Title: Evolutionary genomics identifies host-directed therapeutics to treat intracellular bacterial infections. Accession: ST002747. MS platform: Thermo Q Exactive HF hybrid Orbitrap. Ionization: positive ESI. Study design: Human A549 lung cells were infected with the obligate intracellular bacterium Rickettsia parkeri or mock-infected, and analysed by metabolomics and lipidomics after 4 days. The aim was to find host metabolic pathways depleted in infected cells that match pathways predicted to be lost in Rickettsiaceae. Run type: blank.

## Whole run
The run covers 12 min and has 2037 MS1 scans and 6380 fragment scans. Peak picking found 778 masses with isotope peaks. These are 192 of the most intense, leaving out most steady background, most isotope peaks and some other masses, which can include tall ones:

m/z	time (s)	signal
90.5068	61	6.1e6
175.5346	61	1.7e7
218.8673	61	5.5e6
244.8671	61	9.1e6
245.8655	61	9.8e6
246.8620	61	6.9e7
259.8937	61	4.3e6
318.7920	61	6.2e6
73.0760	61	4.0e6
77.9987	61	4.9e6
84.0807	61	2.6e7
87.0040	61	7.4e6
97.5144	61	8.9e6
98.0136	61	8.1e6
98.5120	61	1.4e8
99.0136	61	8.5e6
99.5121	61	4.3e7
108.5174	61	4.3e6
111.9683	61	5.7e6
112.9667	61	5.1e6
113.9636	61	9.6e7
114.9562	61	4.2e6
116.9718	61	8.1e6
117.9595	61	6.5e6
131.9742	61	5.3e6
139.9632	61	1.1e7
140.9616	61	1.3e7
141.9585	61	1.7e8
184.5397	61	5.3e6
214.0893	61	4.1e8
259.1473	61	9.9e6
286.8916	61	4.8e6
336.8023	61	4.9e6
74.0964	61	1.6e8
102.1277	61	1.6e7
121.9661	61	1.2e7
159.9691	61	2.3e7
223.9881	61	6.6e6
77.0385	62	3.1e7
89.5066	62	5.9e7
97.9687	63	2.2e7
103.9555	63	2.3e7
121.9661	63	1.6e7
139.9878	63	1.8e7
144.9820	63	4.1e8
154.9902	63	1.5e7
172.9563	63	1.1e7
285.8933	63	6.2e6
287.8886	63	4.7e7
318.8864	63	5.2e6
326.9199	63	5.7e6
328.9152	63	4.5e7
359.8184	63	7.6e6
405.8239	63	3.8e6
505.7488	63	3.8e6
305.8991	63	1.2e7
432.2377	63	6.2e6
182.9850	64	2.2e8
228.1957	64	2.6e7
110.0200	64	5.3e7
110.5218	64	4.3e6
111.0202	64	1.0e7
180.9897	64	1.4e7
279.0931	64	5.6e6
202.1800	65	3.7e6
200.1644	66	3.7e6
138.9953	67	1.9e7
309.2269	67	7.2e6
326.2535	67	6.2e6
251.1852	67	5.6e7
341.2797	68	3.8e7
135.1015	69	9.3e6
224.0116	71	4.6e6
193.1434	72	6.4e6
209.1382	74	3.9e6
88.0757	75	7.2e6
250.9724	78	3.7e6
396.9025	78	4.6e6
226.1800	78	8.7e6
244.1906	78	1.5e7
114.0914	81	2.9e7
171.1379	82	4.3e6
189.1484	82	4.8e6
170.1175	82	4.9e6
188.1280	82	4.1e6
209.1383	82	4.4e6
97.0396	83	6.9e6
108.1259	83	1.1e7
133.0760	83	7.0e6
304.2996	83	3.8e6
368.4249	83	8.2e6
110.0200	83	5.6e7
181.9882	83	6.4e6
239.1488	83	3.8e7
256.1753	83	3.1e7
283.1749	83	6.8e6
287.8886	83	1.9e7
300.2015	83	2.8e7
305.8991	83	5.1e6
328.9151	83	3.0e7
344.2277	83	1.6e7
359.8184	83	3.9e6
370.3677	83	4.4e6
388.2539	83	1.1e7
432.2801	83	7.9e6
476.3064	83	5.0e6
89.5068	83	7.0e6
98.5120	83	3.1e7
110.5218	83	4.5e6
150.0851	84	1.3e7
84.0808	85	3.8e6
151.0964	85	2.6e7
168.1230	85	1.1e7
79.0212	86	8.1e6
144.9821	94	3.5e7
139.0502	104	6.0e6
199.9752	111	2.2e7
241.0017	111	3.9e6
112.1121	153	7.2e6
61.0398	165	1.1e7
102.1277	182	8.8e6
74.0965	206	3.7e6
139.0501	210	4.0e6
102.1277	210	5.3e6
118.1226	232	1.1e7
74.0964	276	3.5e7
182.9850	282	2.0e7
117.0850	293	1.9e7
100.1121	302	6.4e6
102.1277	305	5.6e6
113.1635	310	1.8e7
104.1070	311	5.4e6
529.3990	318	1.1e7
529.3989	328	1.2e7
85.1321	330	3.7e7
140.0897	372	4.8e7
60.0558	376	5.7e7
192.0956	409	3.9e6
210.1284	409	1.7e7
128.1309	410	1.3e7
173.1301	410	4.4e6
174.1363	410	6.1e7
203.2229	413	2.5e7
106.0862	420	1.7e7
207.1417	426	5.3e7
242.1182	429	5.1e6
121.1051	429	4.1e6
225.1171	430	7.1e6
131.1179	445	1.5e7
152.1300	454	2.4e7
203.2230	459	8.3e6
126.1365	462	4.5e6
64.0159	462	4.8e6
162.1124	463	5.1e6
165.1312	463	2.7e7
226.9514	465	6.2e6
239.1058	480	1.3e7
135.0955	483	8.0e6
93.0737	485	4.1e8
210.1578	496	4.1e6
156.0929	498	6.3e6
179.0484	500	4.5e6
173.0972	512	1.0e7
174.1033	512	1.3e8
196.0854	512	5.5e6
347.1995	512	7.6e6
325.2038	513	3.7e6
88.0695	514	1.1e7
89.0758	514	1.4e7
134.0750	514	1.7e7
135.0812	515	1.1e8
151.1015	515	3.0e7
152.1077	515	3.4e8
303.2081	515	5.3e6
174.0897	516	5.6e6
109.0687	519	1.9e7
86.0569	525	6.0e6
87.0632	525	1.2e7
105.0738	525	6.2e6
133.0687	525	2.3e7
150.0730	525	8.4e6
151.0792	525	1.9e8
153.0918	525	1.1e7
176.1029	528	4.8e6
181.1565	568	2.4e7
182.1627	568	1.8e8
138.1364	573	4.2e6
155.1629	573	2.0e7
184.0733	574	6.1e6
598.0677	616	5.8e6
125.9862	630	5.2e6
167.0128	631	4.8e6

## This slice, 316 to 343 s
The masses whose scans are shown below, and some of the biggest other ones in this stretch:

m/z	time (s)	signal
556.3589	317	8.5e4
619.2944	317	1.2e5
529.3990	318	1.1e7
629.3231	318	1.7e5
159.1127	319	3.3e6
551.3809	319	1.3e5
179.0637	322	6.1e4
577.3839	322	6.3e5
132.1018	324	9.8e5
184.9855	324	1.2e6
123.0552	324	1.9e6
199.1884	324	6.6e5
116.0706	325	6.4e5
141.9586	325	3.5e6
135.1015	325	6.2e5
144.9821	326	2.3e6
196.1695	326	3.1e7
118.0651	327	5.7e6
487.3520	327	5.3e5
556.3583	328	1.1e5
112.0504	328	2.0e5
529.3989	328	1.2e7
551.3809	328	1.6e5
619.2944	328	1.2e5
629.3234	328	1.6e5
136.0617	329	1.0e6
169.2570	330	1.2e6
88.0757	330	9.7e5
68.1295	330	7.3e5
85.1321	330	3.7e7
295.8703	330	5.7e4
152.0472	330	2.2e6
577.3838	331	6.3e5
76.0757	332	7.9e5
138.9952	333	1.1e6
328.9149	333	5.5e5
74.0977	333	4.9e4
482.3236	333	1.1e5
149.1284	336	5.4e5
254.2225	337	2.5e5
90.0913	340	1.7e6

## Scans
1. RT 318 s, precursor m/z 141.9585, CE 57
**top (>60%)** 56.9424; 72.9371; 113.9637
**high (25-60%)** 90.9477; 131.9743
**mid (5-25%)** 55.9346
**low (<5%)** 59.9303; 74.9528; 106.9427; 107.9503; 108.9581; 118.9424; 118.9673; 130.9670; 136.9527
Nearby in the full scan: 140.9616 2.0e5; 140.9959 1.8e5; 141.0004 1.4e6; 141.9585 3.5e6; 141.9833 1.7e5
Likely inorganic or metal-containing ion. Confidence 0.80.

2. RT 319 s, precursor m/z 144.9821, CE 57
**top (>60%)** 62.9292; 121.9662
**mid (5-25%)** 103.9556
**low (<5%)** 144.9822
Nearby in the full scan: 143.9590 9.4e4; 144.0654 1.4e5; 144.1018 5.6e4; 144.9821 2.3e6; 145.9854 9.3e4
Likely inorganic or metal-containing ion. Confidence 0.80.

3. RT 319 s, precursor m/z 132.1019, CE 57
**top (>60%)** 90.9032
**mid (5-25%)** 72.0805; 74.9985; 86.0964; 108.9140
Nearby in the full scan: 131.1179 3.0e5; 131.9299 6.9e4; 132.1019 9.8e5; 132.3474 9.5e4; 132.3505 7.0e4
Likely formula C6H13NO2 ([M+H]+, ion C6H14NO2+). Some main peaks are unassigned, so the spectrum may be mixed.

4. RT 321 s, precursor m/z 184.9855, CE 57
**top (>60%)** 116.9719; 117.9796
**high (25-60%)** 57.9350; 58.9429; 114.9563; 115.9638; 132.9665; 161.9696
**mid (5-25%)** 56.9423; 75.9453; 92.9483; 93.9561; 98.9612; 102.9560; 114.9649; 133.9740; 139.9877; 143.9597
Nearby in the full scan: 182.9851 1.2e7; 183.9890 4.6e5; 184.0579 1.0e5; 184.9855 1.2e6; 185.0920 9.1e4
Likely inorganic or metal-containing ion. Confidence 0.80.

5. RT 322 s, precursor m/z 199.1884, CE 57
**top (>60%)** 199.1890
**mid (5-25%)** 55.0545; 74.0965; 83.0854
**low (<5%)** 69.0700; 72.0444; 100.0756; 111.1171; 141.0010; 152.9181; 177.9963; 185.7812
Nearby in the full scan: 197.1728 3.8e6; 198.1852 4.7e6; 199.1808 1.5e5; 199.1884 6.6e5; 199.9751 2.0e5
[M+H]+ of C12H23NO; best candidate, uncertain: Azacyclotridecan-2-one, O=C1CCCCCCCCCCCN1. What was isolated is the M+1 isotope of that ion. Confidence 0.65.

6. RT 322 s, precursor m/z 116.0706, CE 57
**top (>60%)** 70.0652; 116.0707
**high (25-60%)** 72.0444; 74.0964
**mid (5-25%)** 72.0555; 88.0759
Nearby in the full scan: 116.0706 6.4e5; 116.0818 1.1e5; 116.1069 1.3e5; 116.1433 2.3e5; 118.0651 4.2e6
Likely Proline, O=C(O)C1CCCN1 (C5H9NO2, [M+H]+). Confidence 0.74. Class: Carboxylic acids and derivatives.
Fragment ions: 70.0652: C4H8N+ pyrrolinium (proline/pyrrolidine immonium); 72.0444: C3H6NO+ loss of C2H4O; 88.0759: C4H10NO+ loss of CO; 116.0707: C5H10NO2+ precursor
Structure candidates for C5H9NO2 [M+H]+, most likely first: Proline, O=C(O)C1CCCN1 (0.74); not listed (0.26)

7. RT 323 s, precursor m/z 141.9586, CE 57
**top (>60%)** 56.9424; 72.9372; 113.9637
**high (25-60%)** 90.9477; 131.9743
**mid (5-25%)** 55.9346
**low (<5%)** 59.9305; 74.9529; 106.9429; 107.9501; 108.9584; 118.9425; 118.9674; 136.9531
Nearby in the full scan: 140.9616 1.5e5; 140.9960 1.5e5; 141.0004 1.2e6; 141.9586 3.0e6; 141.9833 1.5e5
Likely inorganic or metal-containing ion. Confidence 0.80.

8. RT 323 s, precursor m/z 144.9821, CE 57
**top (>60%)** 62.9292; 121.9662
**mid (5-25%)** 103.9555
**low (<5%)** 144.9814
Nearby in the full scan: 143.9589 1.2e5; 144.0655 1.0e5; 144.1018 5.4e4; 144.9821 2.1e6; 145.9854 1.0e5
Likely inorganic or metal-containing ion. Confidence 0.80.

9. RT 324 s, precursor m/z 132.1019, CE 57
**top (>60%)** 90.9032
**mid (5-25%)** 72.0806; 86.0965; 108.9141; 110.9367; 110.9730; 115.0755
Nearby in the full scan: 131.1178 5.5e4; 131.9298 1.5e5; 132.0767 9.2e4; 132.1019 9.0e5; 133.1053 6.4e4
Likely formula C6H13NO2 ([M+H]+, ion C6H14NO2+). Some main peaks are unassigned, so the spectrum may be mixed.

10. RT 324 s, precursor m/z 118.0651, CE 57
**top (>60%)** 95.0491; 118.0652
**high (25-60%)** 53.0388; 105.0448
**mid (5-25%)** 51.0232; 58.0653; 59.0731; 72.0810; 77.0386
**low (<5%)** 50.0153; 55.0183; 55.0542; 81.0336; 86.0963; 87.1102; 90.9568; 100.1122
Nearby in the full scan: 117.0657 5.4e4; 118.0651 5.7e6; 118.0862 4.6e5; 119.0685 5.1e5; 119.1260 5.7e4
The ion is C8H8N+.

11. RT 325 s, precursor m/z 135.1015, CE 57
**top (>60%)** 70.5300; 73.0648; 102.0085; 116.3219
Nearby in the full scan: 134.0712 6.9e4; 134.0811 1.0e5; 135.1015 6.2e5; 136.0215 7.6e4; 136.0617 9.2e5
The ion is C6H15O3+. A better scan would help confirm this. Some main peaks are unassigned, so the spectrum may be mixed.

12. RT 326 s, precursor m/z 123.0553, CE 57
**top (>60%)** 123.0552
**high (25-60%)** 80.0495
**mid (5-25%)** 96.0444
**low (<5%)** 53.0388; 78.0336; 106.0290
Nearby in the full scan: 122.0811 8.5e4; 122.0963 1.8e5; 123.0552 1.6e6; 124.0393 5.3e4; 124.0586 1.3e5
[M+H]+ of Nicotinamide (C6H6N2O); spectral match. NC(=O)c1cccnc1. Compound class: Pyridines and derivatives.
Fragment ions: 53.0388: C4H5+ loss of C2H2N2O; 78.0336: C5H4N+ loss of CH3NO; 80.0495: C5H6N+ loss of HNCO; 96.0444: C5H6NO+ loss of HCN; 106.0290: C6H4NO+ loss of NH3; 123.0552: C6H7N2O+ precursor

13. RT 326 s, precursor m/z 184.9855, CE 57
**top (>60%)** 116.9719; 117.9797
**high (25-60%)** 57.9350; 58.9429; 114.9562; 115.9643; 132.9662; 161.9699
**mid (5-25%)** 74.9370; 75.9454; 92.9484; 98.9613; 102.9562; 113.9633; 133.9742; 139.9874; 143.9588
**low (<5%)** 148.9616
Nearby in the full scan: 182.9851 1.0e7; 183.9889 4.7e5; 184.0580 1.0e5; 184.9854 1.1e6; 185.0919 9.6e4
Likely inorganic or metal-containing ion. Confidence 0.80.

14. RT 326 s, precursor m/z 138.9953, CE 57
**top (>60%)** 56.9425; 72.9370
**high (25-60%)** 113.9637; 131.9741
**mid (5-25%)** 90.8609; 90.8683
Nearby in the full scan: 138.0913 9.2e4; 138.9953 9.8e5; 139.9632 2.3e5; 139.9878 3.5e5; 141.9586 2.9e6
Likely inorganic or metal-containing ion. Confidence 0.80.

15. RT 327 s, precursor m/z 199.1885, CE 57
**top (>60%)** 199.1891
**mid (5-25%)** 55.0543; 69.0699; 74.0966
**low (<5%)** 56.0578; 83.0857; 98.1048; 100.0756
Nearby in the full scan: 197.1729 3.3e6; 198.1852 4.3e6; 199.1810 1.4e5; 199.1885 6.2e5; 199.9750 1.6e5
Likely Azacyclotridecan-2-one, O=C1CCCCCCCCCCCN1 (C12H23NO, [M+H]+). What was isolated is the M+1 isotope of that ion. Confidence 0.72.

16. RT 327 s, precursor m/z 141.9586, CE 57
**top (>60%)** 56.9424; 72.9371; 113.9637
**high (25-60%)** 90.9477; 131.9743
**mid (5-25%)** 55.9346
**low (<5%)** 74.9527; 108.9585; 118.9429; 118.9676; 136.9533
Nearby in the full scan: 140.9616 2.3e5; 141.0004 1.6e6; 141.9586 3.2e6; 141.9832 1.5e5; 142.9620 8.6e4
Likely inorganic or metal-containing ion. Confidence 0.80.

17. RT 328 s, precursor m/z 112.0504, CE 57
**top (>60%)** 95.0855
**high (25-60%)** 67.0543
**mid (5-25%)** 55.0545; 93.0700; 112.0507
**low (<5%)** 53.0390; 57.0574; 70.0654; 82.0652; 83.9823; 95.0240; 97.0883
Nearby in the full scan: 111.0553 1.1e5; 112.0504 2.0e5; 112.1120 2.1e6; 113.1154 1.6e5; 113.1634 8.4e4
The ion is C4H6N3O+. The spectrum may be mixed.

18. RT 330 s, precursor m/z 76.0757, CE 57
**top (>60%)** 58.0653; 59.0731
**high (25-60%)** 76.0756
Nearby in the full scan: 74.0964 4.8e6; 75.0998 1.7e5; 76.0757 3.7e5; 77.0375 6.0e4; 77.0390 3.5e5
Tentatively Trimethylamine N-oxide, C[N+](C)(C)[O-] or a related isomer (C3H9NO, [M+H]+). Confidence 0.52. Class: Organonitrogen compounds.
Fragment ions: 58.0653: C3H8N+ loss of H2O; 76.0756: C3H10NO+ precursor
Structure candidates for C3H9NO [M+H]+, most likely first: Trimethylamine N-oxide, C[N+](C)(C)[O-] (0.47); N-methylethanamine oxide, CC[NH+](C)[O-] (0.03); not listed (0.50)

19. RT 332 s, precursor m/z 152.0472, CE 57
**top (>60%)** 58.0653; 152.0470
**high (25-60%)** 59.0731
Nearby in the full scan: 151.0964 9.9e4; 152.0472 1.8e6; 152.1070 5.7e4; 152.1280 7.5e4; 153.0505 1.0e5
[M+K]+ of C6H11NO; best candidate, uncertain: Caprolactam, OC1=NCCCCC1. Another ion of the same compound would help confirm this. Confidence 0.67.
Fragment ions: 58.0653: C3H8N+ loss of C3H3KO; 152.0470: C6H11KNO+ precursor

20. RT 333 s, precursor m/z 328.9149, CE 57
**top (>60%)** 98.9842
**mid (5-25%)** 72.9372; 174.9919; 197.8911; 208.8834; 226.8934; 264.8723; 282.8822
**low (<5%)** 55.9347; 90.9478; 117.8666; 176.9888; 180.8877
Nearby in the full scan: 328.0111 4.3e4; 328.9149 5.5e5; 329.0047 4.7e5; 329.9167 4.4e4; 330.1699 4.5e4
Likely inorganic or metal-containing ion. Confidence 0.80.

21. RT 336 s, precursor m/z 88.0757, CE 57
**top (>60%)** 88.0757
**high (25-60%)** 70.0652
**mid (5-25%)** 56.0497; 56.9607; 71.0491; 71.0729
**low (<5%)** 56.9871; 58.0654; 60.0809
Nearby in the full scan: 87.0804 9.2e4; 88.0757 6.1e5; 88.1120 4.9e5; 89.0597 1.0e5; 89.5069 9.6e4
The ion is C4H10NO+. Confidence 1.00.
Fragment ions: 56.0497: C3H6N+ loss of CH4O; 58.0654: C3H8N+ loss of CH2O; 60.0809: C3H10N+ loss of CO; 70.0652: C4H8N+ loss of H2O; 71.0491: C4H7O+ loss of NH3; 88.0757: C4H10NO+ precursor

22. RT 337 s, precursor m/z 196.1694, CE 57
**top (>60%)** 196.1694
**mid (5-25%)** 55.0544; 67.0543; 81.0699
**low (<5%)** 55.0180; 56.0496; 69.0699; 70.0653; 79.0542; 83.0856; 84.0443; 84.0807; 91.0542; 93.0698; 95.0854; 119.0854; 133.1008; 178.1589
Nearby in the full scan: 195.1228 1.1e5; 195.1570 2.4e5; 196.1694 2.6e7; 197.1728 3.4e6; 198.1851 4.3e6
Likely formula C12H21NO ([M+H]+, ion C12H22NO+). Confidence 0.75.
Fragment ions: 55.0180: C3H3O+; 55.0544: C4H7+; 56.0496: C3H6N+; 67.0543: C5H7+; 69.0699: C5H9+; 70.0653: C4H8N+; 79.0542: C6H7+; 81.0699: C6H9+; 83.0856: C6H11+; 84.0443: C4H6NO+; 84.0807: C5H10N+; 91.0542: C7H7+; 93.0698: C7H9+; 95.0854: C7H11+; 119.0854: C9H11+; 133.1008: C10H13+; 178.1589: C12H20N+ loss of H2O; 196.1694: C12H22NO+ precursor
Structure candidates for C12H21NO [M+H]+, most likely first: 5-[(E)-oct-1-enyl]pyrrolidin-2-one, CCCCCCC=CC1CCC(=O)N1 (0.16); not listed (0.84)

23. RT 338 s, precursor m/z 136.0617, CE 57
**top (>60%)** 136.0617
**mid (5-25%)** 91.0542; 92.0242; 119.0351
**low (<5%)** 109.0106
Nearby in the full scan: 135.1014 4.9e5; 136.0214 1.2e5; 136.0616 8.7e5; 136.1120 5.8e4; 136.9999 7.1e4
The ion is C5H6N5+. Confidence 1.00.
Fragment ions: 92.0242: C4H2N3+ loss of CH4N2; 119.0351: C5H3N4+ loss of NH3; 136.0617: C5H6N5+ precursor

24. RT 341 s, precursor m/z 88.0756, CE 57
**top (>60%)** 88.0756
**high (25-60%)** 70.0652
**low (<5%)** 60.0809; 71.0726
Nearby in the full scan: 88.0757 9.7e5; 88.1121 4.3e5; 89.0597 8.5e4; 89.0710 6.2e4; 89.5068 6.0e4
Likely formula C4H9NO ([M+H]+, ion C4H10NO+). Confidence 0.88.
Fragment ions: 60.0809: C3H10N+ loss of CO; 70.0652: C4H8N+ loss of H2O; 88.0756: C4H10NO+ precursor
Structure candidates for C4H9NO [M+H]+, most likely first: 2-(1-Aziridinyl)ethanol, OCCN1CC1 (0.14); 3-aminobut-3-en-2-ol, C=C(N)C(C)O (0.03); 2-(methylamino)prop-2-en-1-ol, C=C(CO)NC (0.03); not listed (0.80)

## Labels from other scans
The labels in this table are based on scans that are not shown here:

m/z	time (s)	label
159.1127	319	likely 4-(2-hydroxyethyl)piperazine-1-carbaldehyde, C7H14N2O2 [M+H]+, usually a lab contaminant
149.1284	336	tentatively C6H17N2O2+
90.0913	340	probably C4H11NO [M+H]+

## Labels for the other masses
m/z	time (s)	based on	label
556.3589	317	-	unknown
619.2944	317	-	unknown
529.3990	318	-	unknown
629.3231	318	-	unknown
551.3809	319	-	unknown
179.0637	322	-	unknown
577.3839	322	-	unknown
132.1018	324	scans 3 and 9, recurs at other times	probably C6H13NO2 [M+H]+ (the spectrum may be mixed) (perhaps background, or a peak's tail)
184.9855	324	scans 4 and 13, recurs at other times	probably an inorganic or metal-containing ion (perhaps background, or a peak's tail)
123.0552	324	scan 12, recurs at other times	putatively Nicotinamide, C6H6N2O [M+H]+ (perhaps background, or a peak's tail)
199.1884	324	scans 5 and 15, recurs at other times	perhaps an isotope peak of C12H24NO+ (perhaps background, or a peak's tail)
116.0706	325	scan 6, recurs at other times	likely Proline, C5H9NO2 [M+H]+ (perhaps background, or a peak's tail)
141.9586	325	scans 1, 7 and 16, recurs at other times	probably an inorganic or metal-containing ion (perhaps background, or a peak's tail)
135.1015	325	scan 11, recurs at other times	probably C6H15O3+ (the spectrum may be mixed) (perhaps background, or a peak's tail)
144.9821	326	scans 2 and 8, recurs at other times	probably an inorganic or metal-containing ion (perhaps background, or a peak's tail)
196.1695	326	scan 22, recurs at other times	probably C12H21NO [M+H]+ (perhaps background, or a peak's tail)
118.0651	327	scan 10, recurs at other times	probably C8H8N+ (perhaps background, or a peak's tail)
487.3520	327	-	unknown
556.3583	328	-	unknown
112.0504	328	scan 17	probably C4H6N3O+ (the spectrum may be mixed)
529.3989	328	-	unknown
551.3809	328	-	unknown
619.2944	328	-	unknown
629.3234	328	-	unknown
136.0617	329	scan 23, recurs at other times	C5H6N5+ (perhaps background, or a peak's tail)
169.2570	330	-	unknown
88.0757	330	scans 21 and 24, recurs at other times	probably C4H9NO [M+H]+ (perhaps background, or a peak's tail)
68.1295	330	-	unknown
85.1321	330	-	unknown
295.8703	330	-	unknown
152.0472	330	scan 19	tentatively Caprolactam, C6H11NO [M+K]+, usually a lab contaminant
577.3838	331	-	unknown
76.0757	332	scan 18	tentatively Trimethylamine N-oxide or an isomer, C3H9NO [M+H]+
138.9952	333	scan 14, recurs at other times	probably an inorganic or metal-containing ion (perhaps background, or a peak's tail)
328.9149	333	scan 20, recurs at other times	probably an inorganic or metal-containing ion (perhaps background, or a peak's tail)
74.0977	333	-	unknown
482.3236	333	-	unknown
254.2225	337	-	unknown